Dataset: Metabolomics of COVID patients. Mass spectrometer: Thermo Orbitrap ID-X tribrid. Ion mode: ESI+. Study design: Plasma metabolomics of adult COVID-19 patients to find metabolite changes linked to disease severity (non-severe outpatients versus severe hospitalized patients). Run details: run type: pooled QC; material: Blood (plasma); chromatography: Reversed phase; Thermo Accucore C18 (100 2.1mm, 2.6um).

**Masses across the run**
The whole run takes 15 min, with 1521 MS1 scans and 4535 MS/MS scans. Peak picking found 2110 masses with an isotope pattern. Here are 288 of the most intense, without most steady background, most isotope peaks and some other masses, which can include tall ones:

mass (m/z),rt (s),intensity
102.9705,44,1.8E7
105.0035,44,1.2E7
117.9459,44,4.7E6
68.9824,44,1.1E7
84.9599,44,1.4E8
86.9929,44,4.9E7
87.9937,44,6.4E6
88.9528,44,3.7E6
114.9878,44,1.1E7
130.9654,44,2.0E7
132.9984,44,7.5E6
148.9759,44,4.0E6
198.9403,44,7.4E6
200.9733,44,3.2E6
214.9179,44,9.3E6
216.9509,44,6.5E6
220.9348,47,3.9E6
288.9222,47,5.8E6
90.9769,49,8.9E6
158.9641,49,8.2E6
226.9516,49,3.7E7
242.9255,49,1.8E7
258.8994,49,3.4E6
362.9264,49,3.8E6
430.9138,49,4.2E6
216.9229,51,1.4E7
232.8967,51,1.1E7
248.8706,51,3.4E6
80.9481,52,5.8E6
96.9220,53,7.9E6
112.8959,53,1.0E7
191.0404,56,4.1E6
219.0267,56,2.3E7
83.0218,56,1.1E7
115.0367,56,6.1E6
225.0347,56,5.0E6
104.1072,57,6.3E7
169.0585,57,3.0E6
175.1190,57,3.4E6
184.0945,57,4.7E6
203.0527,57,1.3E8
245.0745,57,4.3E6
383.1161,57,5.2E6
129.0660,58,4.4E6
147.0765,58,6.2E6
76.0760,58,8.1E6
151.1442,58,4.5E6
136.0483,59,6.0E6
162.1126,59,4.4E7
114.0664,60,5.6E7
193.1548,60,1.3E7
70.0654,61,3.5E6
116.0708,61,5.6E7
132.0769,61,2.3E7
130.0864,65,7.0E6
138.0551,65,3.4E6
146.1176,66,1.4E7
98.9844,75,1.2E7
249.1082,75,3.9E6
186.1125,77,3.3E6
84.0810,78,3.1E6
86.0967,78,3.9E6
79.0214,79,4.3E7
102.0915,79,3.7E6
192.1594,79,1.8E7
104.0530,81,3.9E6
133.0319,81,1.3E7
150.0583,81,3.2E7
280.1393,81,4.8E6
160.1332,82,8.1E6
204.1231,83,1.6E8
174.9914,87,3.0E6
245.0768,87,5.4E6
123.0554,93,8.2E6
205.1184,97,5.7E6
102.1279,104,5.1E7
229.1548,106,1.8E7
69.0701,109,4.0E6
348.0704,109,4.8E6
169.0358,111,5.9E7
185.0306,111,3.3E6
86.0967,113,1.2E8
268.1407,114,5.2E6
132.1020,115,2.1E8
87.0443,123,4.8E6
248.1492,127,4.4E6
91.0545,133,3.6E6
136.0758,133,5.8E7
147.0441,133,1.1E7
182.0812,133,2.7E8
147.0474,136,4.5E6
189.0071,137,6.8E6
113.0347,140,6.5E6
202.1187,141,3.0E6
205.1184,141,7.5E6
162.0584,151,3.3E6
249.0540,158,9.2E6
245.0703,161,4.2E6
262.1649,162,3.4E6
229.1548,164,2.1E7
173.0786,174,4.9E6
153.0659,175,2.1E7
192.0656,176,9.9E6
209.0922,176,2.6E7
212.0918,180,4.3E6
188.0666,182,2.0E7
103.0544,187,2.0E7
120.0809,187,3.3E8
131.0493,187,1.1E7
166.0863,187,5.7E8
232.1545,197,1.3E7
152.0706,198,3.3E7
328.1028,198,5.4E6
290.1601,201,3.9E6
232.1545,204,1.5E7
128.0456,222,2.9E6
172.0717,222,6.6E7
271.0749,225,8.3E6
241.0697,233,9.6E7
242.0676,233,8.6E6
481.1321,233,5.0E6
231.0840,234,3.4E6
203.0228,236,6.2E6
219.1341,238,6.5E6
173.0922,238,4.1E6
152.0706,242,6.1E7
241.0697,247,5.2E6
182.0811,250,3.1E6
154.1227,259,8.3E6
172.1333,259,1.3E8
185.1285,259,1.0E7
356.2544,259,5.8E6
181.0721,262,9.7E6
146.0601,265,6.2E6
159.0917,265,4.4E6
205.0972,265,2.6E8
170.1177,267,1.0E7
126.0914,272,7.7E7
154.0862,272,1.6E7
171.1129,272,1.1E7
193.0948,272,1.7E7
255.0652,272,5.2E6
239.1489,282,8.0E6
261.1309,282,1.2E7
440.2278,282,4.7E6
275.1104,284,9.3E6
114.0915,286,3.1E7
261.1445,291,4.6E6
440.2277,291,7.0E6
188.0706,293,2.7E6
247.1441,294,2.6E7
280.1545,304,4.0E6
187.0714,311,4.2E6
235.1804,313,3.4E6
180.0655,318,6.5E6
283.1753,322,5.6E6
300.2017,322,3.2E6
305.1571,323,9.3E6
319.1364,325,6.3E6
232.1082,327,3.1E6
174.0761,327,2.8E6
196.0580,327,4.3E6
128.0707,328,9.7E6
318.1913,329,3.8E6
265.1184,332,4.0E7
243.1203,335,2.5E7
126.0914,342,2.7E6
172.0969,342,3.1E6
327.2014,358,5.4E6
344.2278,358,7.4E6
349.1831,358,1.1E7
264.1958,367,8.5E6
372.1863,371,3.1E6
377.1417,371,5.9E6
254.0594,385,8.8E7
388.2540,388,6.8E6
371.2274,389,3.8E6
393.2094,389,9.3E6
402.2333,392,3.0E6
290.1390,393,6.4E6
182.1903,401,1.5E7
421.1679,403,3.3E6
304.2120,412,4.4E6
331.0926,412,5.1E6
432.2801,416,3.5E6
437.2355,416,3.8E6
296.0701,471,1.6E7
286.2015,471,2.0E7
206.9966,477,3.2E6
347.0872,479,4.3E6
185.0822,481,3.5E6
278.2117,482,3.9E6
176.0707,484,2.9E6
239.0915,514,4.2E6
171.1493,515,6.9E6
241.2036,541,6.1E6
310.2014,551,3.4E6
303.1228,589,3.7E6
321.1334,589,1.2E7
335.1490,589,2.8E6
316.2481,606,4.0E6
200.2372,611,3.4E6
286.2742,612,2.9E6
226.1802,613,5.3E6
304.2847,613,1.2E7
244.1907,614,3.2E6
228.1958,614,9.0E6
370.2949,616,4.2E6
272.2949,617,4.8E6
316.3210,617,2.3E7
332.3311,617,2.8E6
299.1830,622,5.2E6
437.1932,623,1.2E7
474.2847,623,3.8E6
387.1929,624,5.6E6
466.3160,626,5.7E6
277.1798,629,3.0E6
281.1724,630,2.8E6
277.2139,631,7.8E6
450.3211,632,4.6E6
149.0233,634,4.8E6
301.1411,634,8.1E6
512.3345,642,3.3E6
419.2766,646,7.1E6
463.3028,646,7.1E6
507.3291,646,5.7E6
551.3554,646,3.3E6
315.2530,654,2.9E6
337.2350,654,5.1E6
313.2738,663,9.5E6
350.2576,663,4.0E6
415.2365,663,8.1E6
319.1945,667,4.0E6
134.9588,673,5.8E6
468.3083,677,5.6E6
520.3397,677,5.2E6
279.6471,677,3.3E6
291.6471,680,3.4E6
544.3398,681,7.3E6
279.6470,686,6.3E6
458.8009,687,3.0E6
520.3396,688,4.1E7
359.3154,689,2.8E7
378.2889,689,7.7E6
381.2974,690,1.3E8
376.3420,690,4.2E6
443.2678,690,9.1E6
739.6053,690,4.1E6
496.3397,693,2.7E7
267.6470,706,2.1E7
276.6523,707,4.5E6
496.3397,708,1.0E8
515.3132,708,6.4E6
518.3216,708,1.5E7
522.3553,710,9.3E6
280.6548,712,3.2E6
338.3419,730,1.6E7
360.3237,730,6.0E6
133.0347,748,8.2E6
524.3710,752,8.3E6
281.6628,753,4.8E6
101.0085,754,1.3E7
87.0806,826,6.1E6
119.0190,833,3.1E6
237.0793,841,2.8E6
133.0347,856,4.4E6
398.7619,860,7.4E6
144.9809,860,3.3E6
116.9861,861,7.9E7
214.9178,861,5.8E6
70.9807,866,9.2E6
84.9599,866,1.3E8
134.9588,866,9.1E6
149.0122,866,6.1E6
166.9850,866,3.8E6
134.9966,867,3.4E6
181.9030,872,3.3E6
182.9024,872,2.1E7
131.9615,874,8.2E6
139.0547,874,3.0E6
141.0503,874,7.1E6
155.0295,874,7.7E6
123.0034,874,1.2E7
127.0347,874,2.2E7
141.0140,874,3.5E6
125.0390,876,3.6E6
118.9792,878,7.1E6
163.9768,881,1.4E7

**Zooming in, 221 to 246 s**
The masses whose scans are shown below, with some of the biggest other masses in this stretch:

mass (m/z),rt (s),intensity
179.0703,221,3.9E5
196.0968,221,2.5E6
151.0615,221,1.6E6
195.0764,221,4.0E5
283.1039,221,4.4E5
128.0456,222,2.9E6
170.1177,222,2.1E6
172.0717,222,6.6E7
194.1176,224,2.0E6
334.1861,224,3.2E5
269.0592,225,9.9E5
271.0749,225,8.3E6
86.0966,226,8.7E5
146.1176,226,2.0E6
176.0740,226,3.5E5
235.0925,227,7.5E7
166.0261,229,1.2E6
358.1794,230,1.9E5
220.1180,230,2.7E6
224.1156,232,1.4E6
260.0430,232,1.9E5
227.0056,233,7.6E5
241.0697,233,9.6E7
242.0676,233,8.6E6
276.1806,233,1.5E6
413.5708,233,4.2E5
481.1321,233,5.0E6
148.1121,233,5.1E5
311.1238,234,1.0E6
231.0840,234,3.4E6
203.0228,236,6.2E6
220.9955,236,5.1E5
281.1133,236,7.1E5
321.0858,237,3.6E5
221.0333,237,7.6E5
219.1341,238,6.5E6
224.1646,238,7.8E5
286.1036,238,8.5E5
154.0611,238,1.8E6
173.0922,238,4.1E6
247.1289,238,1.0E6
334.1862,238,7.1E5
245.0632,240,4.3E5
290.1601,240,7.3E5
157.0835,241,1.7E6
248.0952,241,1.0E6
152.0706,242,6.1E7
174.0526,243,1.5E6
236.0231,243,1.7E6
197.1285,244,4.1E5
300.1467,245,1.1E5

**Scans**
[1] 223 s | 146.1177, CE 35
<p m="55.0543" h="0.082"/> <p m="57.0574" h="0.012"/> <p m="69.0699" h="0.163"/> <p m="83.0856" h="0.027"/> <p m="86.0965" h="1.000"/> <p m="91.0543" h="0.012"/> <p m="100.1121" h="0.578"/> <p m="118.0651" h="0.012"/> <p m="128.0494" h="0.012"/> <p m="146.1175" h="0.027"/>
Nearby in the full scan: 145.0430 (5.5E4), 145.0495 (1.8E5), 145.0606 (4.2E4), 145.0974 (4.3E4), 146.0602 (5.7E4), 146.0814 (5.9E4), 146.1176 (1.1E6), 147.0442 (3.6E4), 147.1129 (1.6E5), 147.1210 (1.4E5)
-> Ion formula C7H16NO2+; adduct and structure open. Class: Carboxylic acids and derivatives.
Annotated peaks: 55.0543 = C4H7+ (loss of C3H9NO2); 69.0699 = C5H9+ (loss of C2H7NO2); 86.0965 = C5H12N+ (loss of C2H4O2); 100.1121 = C6H14N+ (loss of CH2O2); 146.1175 = C7H16NO2+ (precursor)

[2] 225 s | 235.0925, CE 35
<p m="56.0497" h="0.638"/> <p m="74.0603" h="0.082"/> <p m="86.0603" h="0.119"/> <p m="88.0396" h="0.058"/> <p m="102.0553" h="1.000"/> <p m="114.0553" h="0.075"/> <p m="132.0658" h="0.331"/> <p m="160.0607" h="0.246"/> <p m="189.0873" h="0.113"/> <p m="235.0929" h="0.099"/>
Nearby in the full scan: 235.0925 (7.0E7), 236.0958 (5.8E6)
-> [M+H]+ of C8H14N2O6, probably Ethylenediaminetriacetic acid, O=C(O)CNCCN(CC(=O)O)CC(=O)O. Class: Carboxylic acids and derivatives.
Annotated peaks: 56.0497 = C3H6N+; 74.0603 = C3H8NO+; 86.0603 = C4H8NO+; 88.0396 = C3H6NO2+; 102.0553 = C4H8NO2+; 114.0553 = C5H8NO2+; 132.0658 = C5H10NO3+; 160.0607 = C6H10NO4+ (loss of C2H5NO2); 189.0873 = C7H13N2O4+ (loss of CH2O2); 235.0929 = C8H15N2O6+ (precursor)
Structure candidates for C8H14N2O6 [M+H]+, most likely first: Ethylenediaminetriacetic acid, O=C(O)CNCCN(CC(=O)O)CC(=O)O, p=71%; something else, p=29%

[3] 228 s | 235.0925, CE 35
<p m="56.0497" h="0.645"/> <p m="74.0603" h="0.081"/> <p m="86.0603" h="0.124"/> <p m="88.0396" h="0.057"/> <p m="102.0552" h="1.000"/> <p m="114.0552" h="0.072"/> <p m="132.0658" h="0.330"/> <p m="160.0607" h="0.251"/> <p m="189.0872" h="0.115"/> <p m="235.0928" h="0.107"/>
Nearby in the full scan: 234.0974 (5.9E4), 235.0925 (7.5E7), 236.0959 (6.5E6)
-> [M+H]+ of C8H14N2O6, probably Ethylenediaminetriacetic acid, O=C(O)CNCCN(CC(=O)O)CC(=O)O. Class: Carboxylic acids and derivatives.
Annotated peaks: 56.0497 = C3H6N+; 74.0603 = C3H8NO+; 86.0603 = C4H8NO+; 88.0396 = C3H6NO2+; 102.0552 = C4H8NO2+; 114.0552 = C5H8NO2+; 132.0658 = C5H10NO3+; 160.0607 = C6H10NO4+ (loss of C2H5NO2); 189.0872 = C7H13N2O4+ (loss of CH2O2); 235.0928 = C8H15N2O6+ (precursor)
Structure candidates for C8H14N2O6 [M+H]+, most likely first: Ethylenediaminetriacetic acid, O=C(O)CNCCN(CC(=O)O)CC(=O)O, p=71%; something else, p=29%

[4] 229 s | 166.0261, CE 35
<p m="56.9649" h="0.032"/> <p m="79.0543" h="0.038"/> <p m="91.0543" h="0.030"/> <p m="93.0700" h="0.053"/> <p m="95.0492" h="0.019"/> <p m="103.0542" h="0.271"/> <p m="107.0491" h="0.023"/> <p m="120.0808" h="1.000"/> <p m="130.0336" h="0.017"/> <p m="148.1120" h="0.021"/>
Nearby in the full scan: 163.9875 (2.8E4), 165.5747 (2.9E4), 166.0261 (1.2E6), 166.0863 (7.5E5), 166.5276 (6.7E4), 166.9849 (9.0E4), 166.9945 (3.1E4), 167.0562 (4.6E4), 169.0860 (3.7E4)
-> Formula: undetermined. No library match.

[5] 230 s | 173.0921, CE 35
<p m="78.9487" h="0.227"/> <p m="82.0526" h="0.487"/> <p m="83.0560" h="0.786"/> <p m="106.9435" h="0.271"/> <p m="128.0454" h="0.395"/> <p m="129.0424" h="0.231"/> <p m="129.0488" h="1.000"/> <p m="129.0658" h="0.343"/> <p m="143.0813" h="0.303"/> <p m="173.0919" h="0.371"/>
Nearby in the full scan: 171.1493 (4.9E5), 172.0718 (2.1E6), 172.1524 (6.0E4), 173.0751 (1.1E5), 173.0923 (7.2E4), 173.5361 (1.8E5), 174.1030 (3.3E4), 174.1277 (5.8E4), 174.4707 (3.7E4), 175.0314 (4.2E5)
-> Ion formula C7H13N2O3+; adduct and structure open. This scan alone may not settle the call. Much of the strong signal is not assigned to this ion. The spectrum may be mixed.

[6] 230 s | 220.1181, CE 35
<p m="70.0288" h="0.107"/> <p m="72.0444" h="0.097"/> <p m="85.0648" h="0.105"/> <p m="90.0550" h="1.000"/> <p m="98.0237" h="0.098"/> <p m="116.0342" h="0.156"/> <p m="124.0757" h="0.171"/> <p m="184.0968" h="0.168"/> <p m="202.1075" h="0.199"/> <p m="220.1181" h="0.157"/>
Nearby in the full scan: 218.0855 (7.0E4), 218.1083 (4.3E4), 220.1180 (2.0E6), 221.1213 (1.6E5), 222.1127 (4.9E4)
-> Neutral formula C9H17NO5 ([M+H]+); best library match pantothenic acid, SMILES CC(C)(CO)C(O)C(=O)NCCC(=O)O. Class: Organic oxygen compounds / Organooxygen compounds.
Annotated peaks: 70.0288 = C3H4NO+; 72.0444 = C3H6NO+; 85.0648 = C5H9O+; 90.0550 = C3H8NO2+; 98.0237 = C4H4NO2+; 116.0342 = C4H6NO3+; 124.0757 = C7H10NO+; 184.0968 = C9H14NO3+ (loss of 2 H2O); 202.1075 = C9H16NO4+ (loss of H2O); 220.1181 = C9H18NO5+ (precursor)

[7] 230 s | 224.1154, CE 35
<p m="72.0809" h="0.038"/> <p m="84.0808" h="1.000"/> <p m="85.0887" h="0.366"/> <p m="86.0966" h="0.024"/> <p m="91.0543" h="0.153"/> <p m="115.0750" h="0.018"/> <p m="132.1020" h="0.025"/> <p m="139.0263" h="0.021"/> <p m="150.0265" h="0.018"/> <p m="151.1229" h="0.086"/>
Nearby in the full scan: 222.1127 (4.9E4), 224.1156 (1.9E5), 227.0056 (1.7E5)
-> Small ions: 151.1229 C9H15N2+, 91.0543 C7H7+, 84.0808 C5H10N+. Often a marker: 91.0543 (benzyl or tropylium), 84.0808 (lysine or pipecolate immonium); isomers are possible. Formula: undetermined. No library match.

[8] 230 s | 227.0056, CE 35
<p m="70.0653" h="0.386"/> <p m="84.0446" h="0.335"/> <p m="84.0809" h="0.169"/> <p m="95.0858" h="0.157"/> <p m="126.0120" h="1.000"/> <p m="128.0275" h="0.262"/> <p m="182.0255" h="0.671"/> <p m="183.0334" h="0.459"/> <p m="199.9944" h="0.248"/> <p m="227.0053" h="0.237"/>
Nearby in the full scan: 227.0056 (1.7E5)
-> Likely formula C7H6N4OS2 ([M+H]+, ion C7H7N4OS2+). This scan alone may not settle the call.
Annotated peaks: 126.0120 = C4H4N3S+; 128.0275 = C4H6N3S+ (loss of C3HNOS); 182.0255 = C6H6N4OS+•; 183.0334 = C6H7N4OS+ (loss of CS); 199.9944 = C6H6N3OS2+ (loss of HCN); 227.0053 = C7H7N4OS2+ (precursor)

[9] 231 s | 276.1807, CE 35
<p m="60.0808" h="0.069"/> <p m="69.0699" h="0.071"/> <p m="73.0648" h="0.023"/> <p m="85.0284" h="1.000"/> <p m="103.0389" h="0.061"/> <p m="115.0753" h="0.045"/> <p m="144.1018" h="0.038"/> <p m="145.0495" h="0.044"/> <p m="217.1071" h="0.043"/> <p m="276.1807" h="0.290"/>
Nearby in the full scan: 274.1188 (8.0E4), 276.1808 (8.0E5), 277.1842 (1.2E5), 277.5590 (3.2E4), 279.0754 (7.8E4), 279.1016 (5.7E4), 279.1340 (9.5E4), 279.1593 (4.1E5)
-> acylcarnitine; CAR 6:0;O; C13H25NO5; [M+H]+.
Annotated peaks: 60.0808 = C3H10N+; 69.0699 = C5H9+; 85.0284 = C4H5O2+; 103.0389 = C4H7O3+; 115.0753 = C6H11O2+; 145.0495 = C6H9O4+; 217.1071 = C10H17O5+ (loss of C3H9N); 276.1807 = C13H26NO5+ (precursor)

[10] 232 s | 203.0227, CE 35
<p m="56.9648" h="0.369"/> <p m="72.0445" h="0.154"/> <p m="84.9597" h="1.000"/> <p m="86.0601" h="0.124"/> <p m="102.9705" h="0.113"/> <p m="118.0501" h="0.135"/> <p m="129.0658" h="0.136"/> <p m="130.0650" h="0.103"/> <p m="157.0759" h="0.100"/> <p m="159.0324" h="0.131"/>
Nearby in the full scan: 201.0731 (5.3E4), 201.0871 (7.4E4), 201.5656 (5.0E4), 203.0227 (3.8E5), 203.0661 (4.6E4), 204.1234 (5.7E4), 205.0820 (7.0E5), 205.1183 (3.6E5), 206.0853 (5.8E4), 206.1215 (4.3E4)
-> Likely calcium adduct ion: CaC6H11O5+. This scan alone may not settle the call.

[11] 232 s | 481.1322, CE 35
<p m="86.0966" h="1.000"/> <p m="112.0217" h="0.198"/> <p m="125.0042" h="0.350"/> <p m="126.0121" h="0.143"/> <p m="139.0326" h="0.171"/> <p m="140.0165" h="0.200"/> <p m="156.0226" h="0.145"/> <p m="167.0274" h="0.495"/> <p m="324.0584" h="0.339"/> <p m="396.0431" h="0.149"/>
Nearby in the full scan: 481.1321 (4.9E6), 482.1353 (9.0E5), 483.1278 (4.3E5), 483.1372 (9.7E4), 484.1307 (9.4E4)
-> Ion formula C19H25N6O5S2+; adduct and structure open. Class: Lactams.
Annotated peaks: 86.0966 = C5H12N+; 112.0217 = C5H6NS+; 125.0042 = C4H3N3S+•; 126.0121 = C4H4N3S+; 139.0326 = C6H7N2S+; 140.0165 = C6H6NOS+; 156.0226 = C5H6N3OS+; 167.0274 = C7H7N2OS+; 324.0584 = C12H14N5O2S2+; 396.0431 = C14H14N5O5S2+ (loss of C5H11N)

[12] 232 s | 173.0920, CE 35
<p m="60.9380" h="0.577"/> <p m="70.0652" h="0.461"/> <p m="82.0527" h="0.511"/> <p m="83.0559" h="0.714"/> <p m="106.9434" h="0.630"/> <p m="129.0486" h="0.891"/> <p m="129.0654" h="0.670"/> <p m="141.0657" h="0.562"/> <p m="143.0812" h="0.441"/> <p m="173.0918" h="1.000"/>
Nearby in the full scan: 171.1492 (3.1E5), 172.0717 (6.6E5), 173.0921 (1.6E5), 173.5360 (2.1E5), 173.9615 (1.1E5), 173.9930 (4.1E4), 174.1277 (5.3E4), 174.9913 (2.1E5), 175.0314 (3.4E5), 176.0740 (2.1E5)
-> Ion formula C7H13N2O3+; adduct and structure open. This scan alone may not settle the call. The spectrum may be mixed.

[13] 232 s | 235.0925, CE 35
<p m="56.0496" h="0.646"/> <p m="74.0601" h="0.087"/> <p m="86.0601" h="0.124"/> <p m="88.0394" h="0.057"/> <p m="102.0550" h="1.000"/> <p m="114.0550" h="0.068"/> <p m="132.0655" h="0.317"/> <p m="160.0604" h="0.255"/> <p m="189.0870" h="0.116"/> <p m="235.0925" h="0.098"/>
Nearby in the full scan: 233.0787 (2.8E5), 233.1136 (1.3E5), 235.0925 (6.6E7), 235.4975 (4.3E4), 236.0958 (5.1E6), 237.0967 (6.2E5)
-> [M+H]+ of C8H14N2O6, probably Ethylenediaminetriacetic acid, O=C(O)CNCCN(CC(=O)O)CC(=O)O. Class: Carboxylic acids and derivatives.
Annotated peaks: 56.0496 = C3H6N+; 74.0601 = C3H8NO+; 86.0601 = C4H8NO+; 88.0394 = C3H6NO2+; 102.0550 = C4H8NO2+; 114.0550 = C5H8NO2+; 132.0655 = C5H10NO3+; 160.0604 = C6H10NO4+ (loss of C2H5NO2); 189.0870 = C7H13N2O4+ (loss of CH2O2); 235.0925 = C8H15N2O6+ (precursor)
Structure candidates for C8H14N2O6 [M+H]+, most likely first: Ethylenediaminetriacetic acid, O=C(O)CNCCN(CC(=O)O)CC(=O)O, p=71%; something else, p=29%

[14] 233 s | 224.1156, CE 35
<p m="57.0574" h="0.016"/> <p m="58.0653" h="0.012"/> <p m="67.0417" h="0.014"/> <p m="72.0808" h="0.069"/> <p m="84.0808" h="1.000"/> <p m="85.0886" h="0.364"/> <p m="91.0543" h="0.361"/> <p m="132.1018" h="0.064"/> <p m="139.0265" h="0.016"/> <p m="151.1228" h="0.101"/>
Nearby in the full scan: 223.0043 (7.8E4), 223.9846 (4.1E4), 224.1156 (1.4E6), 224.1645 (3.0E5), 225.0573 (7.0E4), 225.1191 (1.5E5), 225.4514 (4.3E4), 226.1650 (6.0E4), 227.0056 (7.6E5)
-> Small ions: 151.1228 C9H15N2+, 132.1018 C6H14NO2+, 91.0543 C7H7+, 84.0808 C5H10N+, 72.0808 C4H10N+. Often a marker: 91.0543 (benzyl or tropylium), 84.0808 (lysine or pipecolate immonium); isomers are possible. Formula: undetermined. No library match.

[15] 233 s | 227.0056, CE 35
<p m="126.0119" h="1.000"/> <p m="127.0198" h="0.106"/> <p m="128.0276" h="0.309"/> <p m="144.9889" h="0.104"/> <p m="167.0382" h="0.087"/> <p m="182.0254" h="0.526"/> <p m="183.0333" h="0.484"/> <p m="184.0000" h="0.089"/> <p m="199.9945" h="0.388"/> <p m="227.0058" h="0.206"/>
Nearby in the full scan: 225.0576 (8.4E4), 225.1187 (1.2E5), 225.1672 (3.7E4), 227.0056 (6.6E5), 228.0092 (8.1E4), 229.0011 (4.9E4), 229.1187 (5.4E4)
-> Ion formula C7H7N4OS2+; adduct and structure open.
Annotated peaks: 126.0119 = C4H4N3S+; 127.0198 = C4H5N3S+•; 128.0276 = C4H6N3S+ (loss of C3HNOS); 144.9889 = C4H5N2S2+ (loss of C3H2N2O); 167.0382 = C6H7N4S+ (loss of COS); 182.0254 = C6H6N4OS+•; 183.0333 = C6H7N4OS+ (loss of CS); 184.0000 = C6H6N3S2+ (loss of HNCO); 199.9945 = C6H6N3OS2+ (loss of HCN); 227.0058 = C7H7N4OS2+ (precursor)

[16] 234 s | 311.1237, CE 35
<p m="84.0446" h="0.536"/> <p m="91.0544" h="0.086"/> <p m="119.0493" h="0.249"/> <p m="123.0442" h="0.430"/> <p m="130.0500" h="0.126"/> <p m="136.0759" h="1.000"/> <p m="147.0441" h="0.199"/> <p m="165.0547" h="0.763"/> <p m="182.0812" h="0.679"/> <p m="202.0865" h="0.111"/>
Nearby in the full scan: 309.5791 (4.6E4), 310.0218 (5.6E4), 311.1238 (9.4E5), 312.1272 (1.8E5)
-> Neutral formula C14H18N2O6 ([M+H]+); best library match Glutamyltyrosine, SMILES Oc1ccc(CC(N=C(O)CCC(N)C(=O)O)C(=O)O)cc1.
Annotated peaks: 84.0446 = C4H6NO+; 91.0544 = C7H7+ benzyl/tropylium; 119.0493 = C8H7O+; 123.0442 = C7H7O2+; 130.0500 = C5H8NO3+; 136.0759 = C8H10NO+ tyrosine immonium; 147.0441 = C9H7O2+; 165.0547 = C9H9O3+; 182.0812 = C9H12NO3+; 202.0865 = C12H12NO2+

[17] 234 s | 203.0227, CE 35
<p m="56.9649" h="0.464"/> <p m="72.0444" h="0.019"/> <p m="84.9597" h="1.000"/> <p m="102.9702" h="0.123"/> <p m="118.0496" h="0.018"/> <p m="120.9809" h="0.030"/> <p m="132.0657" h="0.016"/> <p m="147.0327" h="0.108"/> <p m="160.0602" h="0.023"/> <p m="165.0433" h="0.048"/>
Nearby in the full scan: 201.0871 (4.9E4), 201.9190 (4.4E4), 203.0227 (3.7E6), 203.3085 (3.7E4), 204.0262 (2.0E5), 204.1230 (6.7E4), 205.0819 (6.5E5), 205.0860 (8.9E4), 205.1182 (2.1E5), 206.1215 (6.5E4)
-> Likely calcium adduct ion: CaC6H11O5+.

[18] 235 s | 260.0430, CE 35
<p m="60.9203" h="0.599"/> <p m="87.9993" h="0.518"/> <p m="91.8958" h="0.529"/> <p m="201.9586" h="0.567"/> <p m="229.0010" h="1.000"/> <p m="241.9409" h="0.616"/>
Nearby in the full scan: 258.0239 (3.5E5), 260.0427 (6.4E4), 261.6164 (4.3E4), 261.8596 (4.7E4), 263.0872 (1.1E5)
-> Reads as inorganic or metal-containing ion.

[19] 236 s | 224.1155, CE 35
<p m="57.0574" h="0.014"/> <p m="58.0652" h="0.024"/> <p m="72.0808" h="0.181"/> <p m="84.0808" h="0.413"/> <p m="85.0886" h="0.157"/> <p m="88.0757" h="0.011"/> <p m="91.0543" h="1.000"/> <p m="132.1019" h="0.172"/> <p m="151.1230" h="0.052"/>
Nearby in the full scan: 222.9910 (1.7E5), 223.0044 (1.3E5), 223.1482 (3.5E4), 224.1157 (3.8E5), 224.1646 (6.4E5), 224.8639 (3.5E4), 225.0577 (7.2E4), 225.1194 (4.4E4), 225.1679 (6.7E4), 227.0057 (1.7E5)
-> Small ions: 151.1230 C9H15N2+, 132.1019 C6H14NO2+, 91.0543 C7H7+, 84.0808 C5H10N+, 72.0808 C4H10N+. Often a marker: 91.0543 (benzyl or tropylium), 84.0808 (lysine or pipecolate immonium); isomers are possible. Formula: undetermined. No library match. The spectrum may be mixed.

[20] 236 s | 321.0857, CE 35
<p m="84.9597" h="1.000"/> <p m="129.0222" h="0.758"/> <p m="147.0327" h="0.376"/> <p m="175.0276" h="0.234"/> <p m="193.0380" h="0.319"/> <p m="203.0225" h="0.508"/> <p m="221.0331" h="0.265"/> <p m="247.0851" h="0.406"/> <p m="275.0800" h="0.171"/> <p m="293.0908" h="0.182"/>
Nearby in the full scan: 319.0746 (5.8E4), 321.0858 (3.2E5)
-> Likely calcium adduct ion: CaC11H21O8+.

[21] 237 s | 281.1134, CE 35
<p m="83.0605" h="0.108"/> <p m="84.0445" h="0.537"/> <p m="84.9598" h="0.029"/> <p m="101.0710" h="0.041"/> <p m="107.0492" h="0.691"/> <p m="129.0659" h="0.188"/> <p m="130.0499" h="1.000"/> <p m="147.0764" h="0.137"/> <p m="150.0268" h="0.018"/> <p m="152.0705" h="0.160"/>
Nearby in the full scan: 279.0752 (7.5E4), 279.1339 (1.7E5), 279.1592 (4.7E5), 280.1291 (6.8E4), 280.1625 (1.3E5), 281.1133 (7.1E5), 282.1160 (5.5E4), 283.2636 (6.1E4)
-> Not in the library, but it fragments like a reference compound (NC(=O)CCC(NC(=O)CCc1ccccc1)C(=O)O) offset by +1.9793 = +O -CH2. 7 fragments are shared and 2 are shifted. Formula C13H16N2O5, [M+H]+.
Annotated peaks: 83.0605 = C4H7N2+; 84.0445 = C4H6NO+; 101.0710 = C4H9N2O+; 107.0492 = C7H7O+; 129.0659 = C5H9N2O2+; 130.0499 = C5H8NO3+; 147.0764 = C5H11N2O3+; 152.0705 = C8H10NO2+

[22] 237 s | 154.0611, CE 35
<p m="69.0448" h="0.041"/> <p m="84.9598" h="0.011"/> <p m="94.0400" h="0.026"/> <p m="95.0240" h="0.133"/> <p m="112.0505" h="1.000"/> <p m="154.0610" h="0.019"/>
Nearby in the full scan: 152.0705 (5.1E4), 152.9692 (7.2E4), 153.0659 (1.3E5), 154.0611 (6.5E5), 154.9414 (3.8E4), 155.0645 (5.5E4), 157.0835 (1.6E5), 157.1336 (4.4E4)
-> Likely formula C6H7N3O2 ([M+H]+, ion C6H8N3O2+).
Annotated peaks: 69.0448 = C3H5N2+ (loss of C3H3NO2); 95.0240 = C4H3N2O+ (loss of C2H5NO); 112.0505 = C4H6N3O+ (loss of C2H2O); 154.0610 = C6H8N3O2+ (precursor)
Structure candidates for C6H7N3O2 [M+H]+, most likely first: N-(2-oxo-1H-pyrimidin-6-yl)acetamide, CC(=O)Nc1ccnc(=O)[nH]1, p=49%; 1-acetyl-4-aminopyrimidin-2-one, CC(=O)n1ccc(N)nc1=O, p=3%; something else, p=48%

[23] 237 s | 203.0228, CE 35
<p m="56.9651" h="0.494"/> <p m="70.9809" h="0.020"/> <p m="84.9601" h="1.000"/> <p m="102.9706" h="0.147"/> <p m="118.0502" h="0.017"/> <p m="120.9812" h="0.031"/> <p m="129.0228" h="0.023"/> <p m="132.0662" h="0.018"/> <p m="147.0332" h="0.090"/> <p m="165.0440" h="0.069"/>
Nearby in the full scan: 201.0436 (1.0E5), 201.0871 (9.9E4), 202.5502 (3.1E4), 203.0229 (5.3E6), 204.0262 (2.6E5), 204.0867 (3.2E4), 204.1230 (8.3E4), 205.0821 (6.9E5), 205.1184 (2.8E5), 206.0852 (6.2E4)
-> Likely calcium adduct ion: CaC6H11O5+.

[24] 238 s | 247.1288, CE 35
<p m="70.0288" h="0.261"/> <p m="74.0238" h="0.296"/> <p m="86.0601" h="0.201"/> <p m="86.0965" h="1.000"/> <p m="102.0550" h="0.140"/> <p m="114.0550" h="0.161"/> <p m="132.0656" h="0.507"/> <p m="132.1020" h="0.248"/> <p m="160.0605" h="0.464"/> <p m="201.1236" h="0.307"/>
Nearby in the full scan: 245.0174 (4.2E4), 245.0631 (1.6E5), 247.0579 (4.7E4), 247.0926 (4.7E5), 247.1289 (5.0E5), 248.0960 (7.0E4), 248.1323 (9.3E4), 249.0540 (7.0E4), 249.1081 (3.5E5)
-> Likely formula C10H18N2O5 ([M+H]+, ion C10H19N2O5+).
Annotated peaks: 70.0288 = C3H4NO+; 74.0238 = C2H4NO2+; 86.0601 = C4H8NO+; 86.0965 = C5H12N+; 102.0550 = C4H8NO2+; 114.0550 = C5H8NO2+; 132.0656 = C5H10NO3+; 132.1020 = C6H14NO2+; 160.0605 = C6H10NO4+ (loss of C4H9NO); 201.1236 = C9H17N2O3+ (loss of CH2O2)
Structure candidates for C10H18N2O5 [M+H]+, most likely first: CCCNC(=O)C(C)N(CC(=O)O)CC(=O)O, p=6%; CCN(CC=O)CCN(CC(=O)O)CC(=O)O, p=5%; something else, p=89%

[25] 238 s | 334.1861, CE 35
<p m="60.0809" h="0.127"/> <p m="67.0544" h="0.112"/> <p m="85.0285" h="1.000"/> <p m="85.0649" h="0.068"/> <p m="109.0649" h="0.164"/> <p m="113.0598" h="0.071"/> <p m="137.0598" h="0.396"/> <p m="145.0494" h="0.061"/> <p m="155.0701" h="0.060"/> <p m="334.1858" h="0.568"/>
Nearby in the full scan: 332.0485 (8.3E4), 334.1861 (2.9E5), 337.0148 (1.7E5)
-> Ion formula C15H28NO7+; adduct and structure open. Class: Fatty Acyls.
Annotated peaks: 60.0809 = C3H10N+; 67.0544 = C5H7+; 85.0285 = C4H5O2+; 85.0649 = C5H9O+; 109.0649 = C7H9O+; 113.0598 = C6H9O2+; 137.0598 = C8H9O2+; 145.0494 = C6H9O4+; 155.0701 = C8H11O3+; 334.1858 = C15H28NO7+ (precursor)

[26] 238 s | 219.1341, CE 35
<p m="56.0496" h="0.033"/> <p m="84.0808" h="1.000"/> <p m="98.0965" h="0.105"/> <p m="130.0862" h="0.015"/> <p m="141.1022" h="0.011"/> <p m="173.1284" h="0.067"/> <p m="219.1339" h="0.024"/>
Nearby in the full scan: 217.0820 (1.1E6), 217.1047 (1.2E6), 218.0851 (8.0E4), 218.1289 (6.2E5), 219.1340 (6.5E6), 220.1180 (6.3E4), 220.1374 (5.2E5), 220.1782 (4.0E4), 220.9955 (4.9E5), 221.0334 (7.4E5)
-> Likely formula C9H18N2O4 ([M+H]+, ion C9H19N2O4+). Class: Carboxylic acids and derivatives.
Annotated peaks: 84.0808 = C5H10N+; 98.0965 = C6H12N+; 173.1284 = C8H17N2O2+ (loss of CH2O2); 219.1339 = C9H19N2O4+ (precursor)

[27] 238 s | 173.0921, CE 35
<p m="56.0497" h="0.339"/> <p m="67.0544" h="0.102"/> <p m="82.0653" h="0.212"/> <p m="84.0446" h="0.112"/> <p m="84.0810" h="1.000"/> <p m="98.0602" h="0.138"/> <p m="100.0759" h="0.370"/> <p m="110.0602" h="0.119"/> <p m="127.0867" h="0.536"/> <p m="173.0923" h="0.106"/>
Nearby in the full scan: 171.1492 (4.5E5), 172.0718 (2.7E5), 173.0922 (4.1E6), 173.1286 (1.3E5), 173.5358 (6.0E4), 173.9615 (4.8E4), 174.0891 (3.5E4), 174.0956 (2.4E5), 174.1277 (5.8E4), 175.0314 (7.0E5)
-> Ion formula C7H13N2O3+; adduct and structure open. Class: Carboxylic acids and derivatives.
Annotated peaks: 56.0497 = C3H6N+; 67.0544 = C5H7+; 82.0653 = C5H8N+ (loss of C2H5NO3); 84.0446 = C4H6NO+ (loss of C3H7NO2); 84.0810 = C5H10N+ (loss of C2H3NO3); 98.0602 = C5H8NO+ (loss of C2H5NO2); 100.0759 = C5H10NO+ (loss of C2H3NO2); 110.0602 = C6H8NO+ (loss of CH5NO2); 127.0867 = C6H11N2O+ (loss of CH2O2); 173.0923 = C7H13N2O3+ (precursor)

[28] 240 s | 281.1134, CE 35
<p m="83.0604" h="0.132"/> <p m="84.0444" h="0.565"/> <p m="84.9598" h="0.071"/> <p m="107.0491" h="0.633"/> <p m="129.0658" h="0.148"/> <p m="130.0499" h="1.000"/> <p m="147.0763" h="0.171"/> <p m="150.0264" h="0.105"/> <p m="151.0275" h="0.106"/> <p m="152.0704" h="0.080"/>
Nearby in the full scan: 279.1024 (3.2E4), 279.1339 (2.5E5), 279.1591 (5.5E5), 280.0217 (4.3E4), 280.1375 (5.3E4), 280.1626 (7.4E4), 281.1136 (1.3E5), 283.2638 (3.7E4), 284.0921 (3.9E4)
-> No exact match. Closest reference: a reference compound, NC(=O)CCC(NC(=O)CCc1ccccc1)C(=O)O ([M+H]+ 279.1339), shifted by +1.9793 (+O -CH2). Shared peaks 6, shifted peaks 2. That gives C13H16N2O5 ([M+H]+). The link is tentative.
Annotated peaks: 83.0604 = C4H7N2+; 84.0444 = C4H6NO+; 107.0491 = C7H7O+; 129.0658 = C5H9N2O2+; 130.0499 = C5H8NO3+; 147.0763 = C5H11N2O3+; 152.0704 = C8H10NO2+

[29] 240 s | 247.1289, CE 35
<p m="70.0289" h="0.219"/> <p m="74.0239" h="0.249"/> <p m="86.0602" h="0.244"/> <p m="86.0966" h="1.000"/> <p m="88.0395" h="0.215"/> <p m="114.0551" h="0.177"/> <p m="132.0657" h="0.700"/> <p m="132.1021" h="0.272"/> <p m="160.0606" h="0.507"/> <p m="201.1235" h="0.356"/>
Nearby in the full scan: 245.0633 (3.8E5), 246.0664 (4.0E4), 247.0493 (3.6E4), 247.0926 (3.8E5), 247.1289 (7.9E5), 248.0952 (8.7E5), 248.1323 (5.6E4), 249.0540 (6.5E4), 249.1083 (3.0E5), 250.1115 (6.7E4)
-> Likely formula C10H18N2O5 ([M+H]+, ion C10H19N2O5+).
Annotated peaks: 70.0289 = C3H4NO+; 74.0239 = C2H4NO2+; 86.0602 = C4H8NO+; 86.0966 = C5H12N+; 88.0395 = C3H6NO2+; 114.0551 = C5H8NO2+; 132.0657 = C5H10NO3+; 132.1021 = C6H14NO2+; 160.0606 = C6H10NO4+ (loss of C4H9NO); 201.1235 = C9H17N2O3+ (loss of CH2O2)
Structure candidates for C10H18N2O5 [M+H]+, most likely first: aspartylleucine, CC(C)CC(NC(=O)C(N)CC(=O)O)C(=O)O, p=8%; Asp-Ile, CCC(C)C(NC(=O)C(N)CC(=O)O)C(=O)O, p=3%; something else, p=89%

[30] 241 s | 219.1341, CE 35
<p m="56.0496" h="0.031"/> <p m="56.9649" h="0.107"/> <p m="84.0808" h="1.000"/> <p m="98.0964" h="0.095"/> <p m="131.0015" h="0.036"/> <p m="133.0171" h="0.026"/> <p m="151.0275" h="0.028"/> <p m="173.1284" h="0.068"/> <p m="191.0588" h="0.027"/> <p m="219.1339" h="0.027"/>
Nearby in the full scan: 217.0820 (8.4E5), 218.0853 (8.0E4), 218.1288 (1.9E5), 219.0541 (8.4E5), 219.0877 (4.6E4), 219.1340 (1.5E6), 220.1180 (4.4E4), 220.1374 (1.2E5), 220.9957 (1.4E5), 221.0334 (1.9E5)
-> Likely formula C9H18N2O4 ([M+H]+, ion C9H19N2O4+). Class: Carboxylic acids and derivatives.
Annotated peaks: 84.0808 = C5H10N+; 98.0964 = C6H12N+; 173.1284 = C8H17N2O2+ (loss of CH2O2); 219.1339 = C9H19N2O4+ (precursor)

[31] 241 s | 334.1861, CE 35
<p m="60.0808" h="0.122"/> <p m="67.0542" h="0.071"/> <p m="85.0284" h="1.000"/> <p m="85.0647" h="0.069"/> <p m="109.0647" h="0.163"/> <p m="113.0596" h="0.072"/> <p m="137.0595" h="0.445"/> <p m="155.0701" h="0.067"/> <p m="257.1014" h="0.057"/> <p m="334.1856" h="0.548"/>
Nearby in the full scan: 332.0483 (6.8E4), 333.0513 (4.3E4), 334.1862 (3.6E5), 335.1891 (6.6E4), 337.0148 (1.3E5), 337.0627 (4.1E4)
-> Ion formula C15H28NO7+; adduct and structure open. Class: Fatty Acyls.
Annotated peaks: 60.0808 = C3H10N+; 67.0542 = C5H7+; 85.0284 = C4H5O2+; 85.0647 = C5H9O+; 109.0647 = C7H9O+; 113.0596 = C6H9O2+; 137.0595 = C8H9O2+; 155.0701 = C8H11O3+; 257.1014 = C12H17O6+; 334.1856 = C15H28NO7+ (precursor)

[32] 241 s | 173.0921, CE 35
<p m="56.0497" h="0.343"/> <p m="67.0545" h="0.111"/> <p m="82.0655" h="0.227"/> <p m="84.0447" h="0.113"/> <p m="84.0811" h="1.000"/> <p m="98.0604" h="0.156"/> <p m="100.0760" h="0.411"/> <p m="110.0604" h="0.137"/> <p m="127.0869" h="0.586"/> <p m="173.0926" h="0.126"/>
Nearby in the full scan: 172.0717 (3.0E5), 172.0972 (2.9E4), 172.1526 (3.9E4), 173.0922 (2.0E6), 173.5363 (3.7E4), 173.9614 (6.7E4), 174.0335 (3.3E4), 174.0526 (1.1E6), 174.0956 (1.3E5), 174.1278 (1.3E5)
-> Ion formula C7H13N2O3+; adduct and structure open. Class: Carboxylic acids and derivatives.
Annotated peaks: 56.0497 = C3H6N+; 67.0545 = C5H7+; 82.0655 = C5H8N+ (loss of C2H5NO3); 84.0447 = C4H6NO+ (loss of C3H7NO2); 84.0811 = C5H10N+ (loss of C2H3NO3); 98.0604 = C5H8NO+ (loss of C2H5NO2); 100.0760 = C5H10NO+ (loss of C2H3NO2); 110.0604 = C6H8NO+ (loss of CH5NO2); 127.0869 = C6H11N2O+ (loss of CH2O2); 173.0926 = C7H13N2O3+ (precursor)

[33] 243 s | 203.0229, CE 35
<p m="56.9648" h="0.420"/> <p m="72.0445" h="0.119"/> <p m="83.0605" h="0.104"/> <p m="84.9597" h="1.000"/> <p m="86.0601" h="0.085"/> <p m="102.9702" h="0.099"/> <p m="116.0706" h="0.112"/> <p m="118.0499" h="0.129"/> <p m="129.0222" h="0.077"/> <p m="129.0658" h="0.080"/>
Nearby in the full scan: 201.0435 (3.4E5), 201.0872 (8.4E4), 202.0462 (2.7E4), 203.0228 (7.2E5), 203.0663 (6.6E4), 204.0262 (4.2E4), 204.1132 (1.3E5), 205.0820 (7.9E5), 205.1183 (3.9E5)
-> Likely calcium adduct ion: CaC6H11O5+. This scan alone may not settle the call.

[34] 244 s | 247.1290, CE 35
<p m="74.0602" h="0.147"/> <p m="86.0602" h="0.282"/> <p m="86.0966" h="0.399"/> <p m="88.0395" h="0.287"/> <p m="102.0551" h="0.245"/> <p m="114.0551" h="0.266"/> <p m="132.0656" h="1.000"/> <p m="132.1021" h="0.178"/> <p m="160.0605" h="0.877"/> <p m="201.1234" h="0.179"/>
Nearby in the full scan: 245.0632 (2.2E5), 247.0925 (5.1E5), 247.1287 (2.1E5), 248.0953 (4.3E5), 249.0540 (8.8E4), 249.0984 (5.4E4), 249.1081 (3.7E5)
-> Likely formula C10H18N2O5 ([M+H]+, ion C10H19N2O5+).
Annotated peaks: 74.0602 = C3H8NO+; 86.0602 = C4H8NO+; 86.0966 = C5H12N+; 88.0395 = C3H6NO2+; 102.0551 = C4H8NO2+; 114.0551 = C5H8NO2+; 132.0656 = C5H10NO3+; 132.1021 = C6H14NO2+; 160.0605 = C6H10NO4+ (loss of C4H9NO); 201.1234 = C9H17N2O3+ (loss of CH2O2)

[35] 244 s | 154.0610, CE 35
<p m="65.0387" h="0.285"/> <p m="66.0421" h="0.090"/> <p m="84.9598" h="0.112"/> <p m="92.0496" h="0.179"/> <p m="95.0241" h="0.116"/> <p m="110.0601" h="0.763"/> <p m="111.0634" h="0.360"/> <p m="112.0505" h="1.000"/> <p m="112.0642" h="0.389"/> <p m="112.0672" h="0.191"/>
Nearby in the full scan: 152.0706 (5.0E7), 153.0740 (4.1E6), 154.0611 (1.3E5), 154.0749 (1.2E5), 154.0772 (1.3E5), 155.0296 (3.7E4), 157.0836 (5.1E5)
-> Likely formula C6H7N3O2 ([M+H]+, ion C6H8N3O2+). The spectrum may be mixed.

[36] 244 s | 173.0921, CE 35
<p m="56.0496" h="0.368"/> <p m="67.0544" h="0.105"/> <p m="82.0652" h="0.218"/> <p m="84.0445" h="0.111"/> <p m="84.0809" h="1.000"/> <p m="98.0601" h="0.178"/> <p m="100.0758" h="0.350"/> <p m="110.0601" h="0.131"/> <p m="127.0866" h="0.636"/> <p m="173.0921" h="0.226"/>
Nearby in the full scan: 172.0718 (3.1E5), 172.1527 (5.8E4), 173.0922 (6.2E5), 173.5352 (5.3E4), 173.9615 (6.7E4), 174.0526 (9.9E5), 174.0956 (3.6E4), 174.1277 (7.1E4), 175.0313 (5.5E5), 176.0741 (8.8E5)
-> Ion formula C7H13N2O3+; adduct and structure open. Class: Carboxylic acids and derivatives.
Annotated peaks: 56.0496 = C3H6N+; 67.0544 = C5H7+; 82.0652 = C5H8N+ (loss of C2H5NO3); 84.0445 = C4H6NO+ (loss of C3H7NO2); 84.0809 = C5H10N+ (loss of C2H3NO3); 98.0601 = C5H8NO+ (loss of C2H5NO2); 100.0758 = C5H10NO+ (loss of C2H3NO2); 110.0601 = C6H8NO+ (loss of CH5NO2); 127.0866 = C6H11N2O+ (loss of CH2O2); 173.0921 = C7H13N2O3+ (precursor)

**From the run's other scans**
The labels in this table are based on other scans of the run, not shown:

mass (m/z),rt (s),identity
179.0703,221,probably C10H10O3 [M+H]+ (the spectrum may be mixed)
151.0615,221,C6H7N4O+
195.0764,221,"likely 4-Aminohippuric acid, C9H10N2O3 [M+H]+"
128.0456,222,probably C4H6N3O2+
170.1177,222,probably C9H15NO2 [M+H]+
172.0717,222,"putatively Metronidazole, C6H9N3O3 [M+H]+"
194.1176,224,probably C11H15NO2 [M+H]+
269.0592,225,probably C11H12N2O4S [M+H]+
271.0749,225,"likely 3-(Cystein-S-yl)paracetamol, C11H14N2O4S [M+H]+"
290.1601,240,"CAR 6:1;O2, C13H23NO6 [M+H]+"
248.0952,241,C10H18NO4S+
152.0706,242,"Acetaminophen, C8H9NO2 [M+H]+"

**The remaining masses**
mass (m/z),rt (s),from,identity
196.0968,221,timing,probably [M+NH4]+ of the molecule that gives 179.0703 (C10H10O3)
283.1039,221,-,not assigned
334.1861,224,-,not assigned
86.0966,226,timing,probably an in-source fragment of the molecule that gives 146.1176 (C7H16NO2+)
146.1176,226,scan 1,C7H16NO2+
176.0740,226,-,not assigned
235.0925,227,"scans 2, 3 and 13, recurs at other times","likely Ethylenediaminetriacetic acid, C8H14N2O6 [M+H]+ (perhaps background, or a peak's tail)"
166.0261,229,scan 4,not assigned
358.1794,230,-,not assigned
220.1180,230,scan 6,"putatively pantothenic acid, C9H17NO5 [M+H]+"
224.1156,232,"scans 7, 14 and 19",not assigned
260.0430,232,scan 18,probably an inorganic or metal-containing ion
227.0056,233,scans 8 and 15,probably C7H6N4OS2 [M+H]+
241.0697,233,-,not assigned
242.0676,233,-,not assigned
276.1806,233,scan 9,"CAR 6:0;O, C13H25NO5 [M+H]+"
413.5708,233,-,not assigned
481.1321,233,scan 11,C19H25N6O5S2+
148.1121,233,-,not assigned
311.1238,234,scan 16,"putatively Glutamyltyrosine, C14H18N2O6 [M+H]+"
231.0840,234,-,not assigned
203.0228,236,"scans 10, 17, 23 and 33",probably a calcium adduct ion
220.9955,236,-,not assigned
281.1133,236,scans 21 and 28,probably C13H16N2O5 [M+H]+
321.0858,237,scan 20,probably a calcium adduct ion
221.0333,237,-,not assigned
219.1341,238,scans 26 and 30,probably C9H18N2O4 [M+H]+
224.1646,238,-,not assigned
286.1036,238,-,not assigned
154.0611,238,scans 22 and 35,probably C6H7N3O2 [M+H]+
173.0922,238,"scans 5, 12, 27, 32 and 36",probably C7H13N2O3+ (the spectrum may be mixed)
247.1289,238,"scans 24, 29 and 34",probably C10H18N2O5 [M+H]+
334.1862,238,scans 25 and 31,C15H28NO7+
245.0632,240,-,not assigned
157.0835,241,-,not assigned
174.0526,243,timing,probably [M+Na]+ of the molecule that gives 152.0706 (Acetaminophen)
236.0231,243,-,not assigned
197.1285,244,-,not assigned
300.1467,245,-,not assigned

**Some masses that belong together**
- At 221 s, 2 masses probably come from one molecule, C10H10O3: 179.0703 [M+H]+ and 196.0968 [M+NH4]+.
- At 242 s, 2 masses probably come from one molecule, Acetaminophen (C8H9NO2): 152.0706 [M+H]+ and 174.0526 [M+Na]+.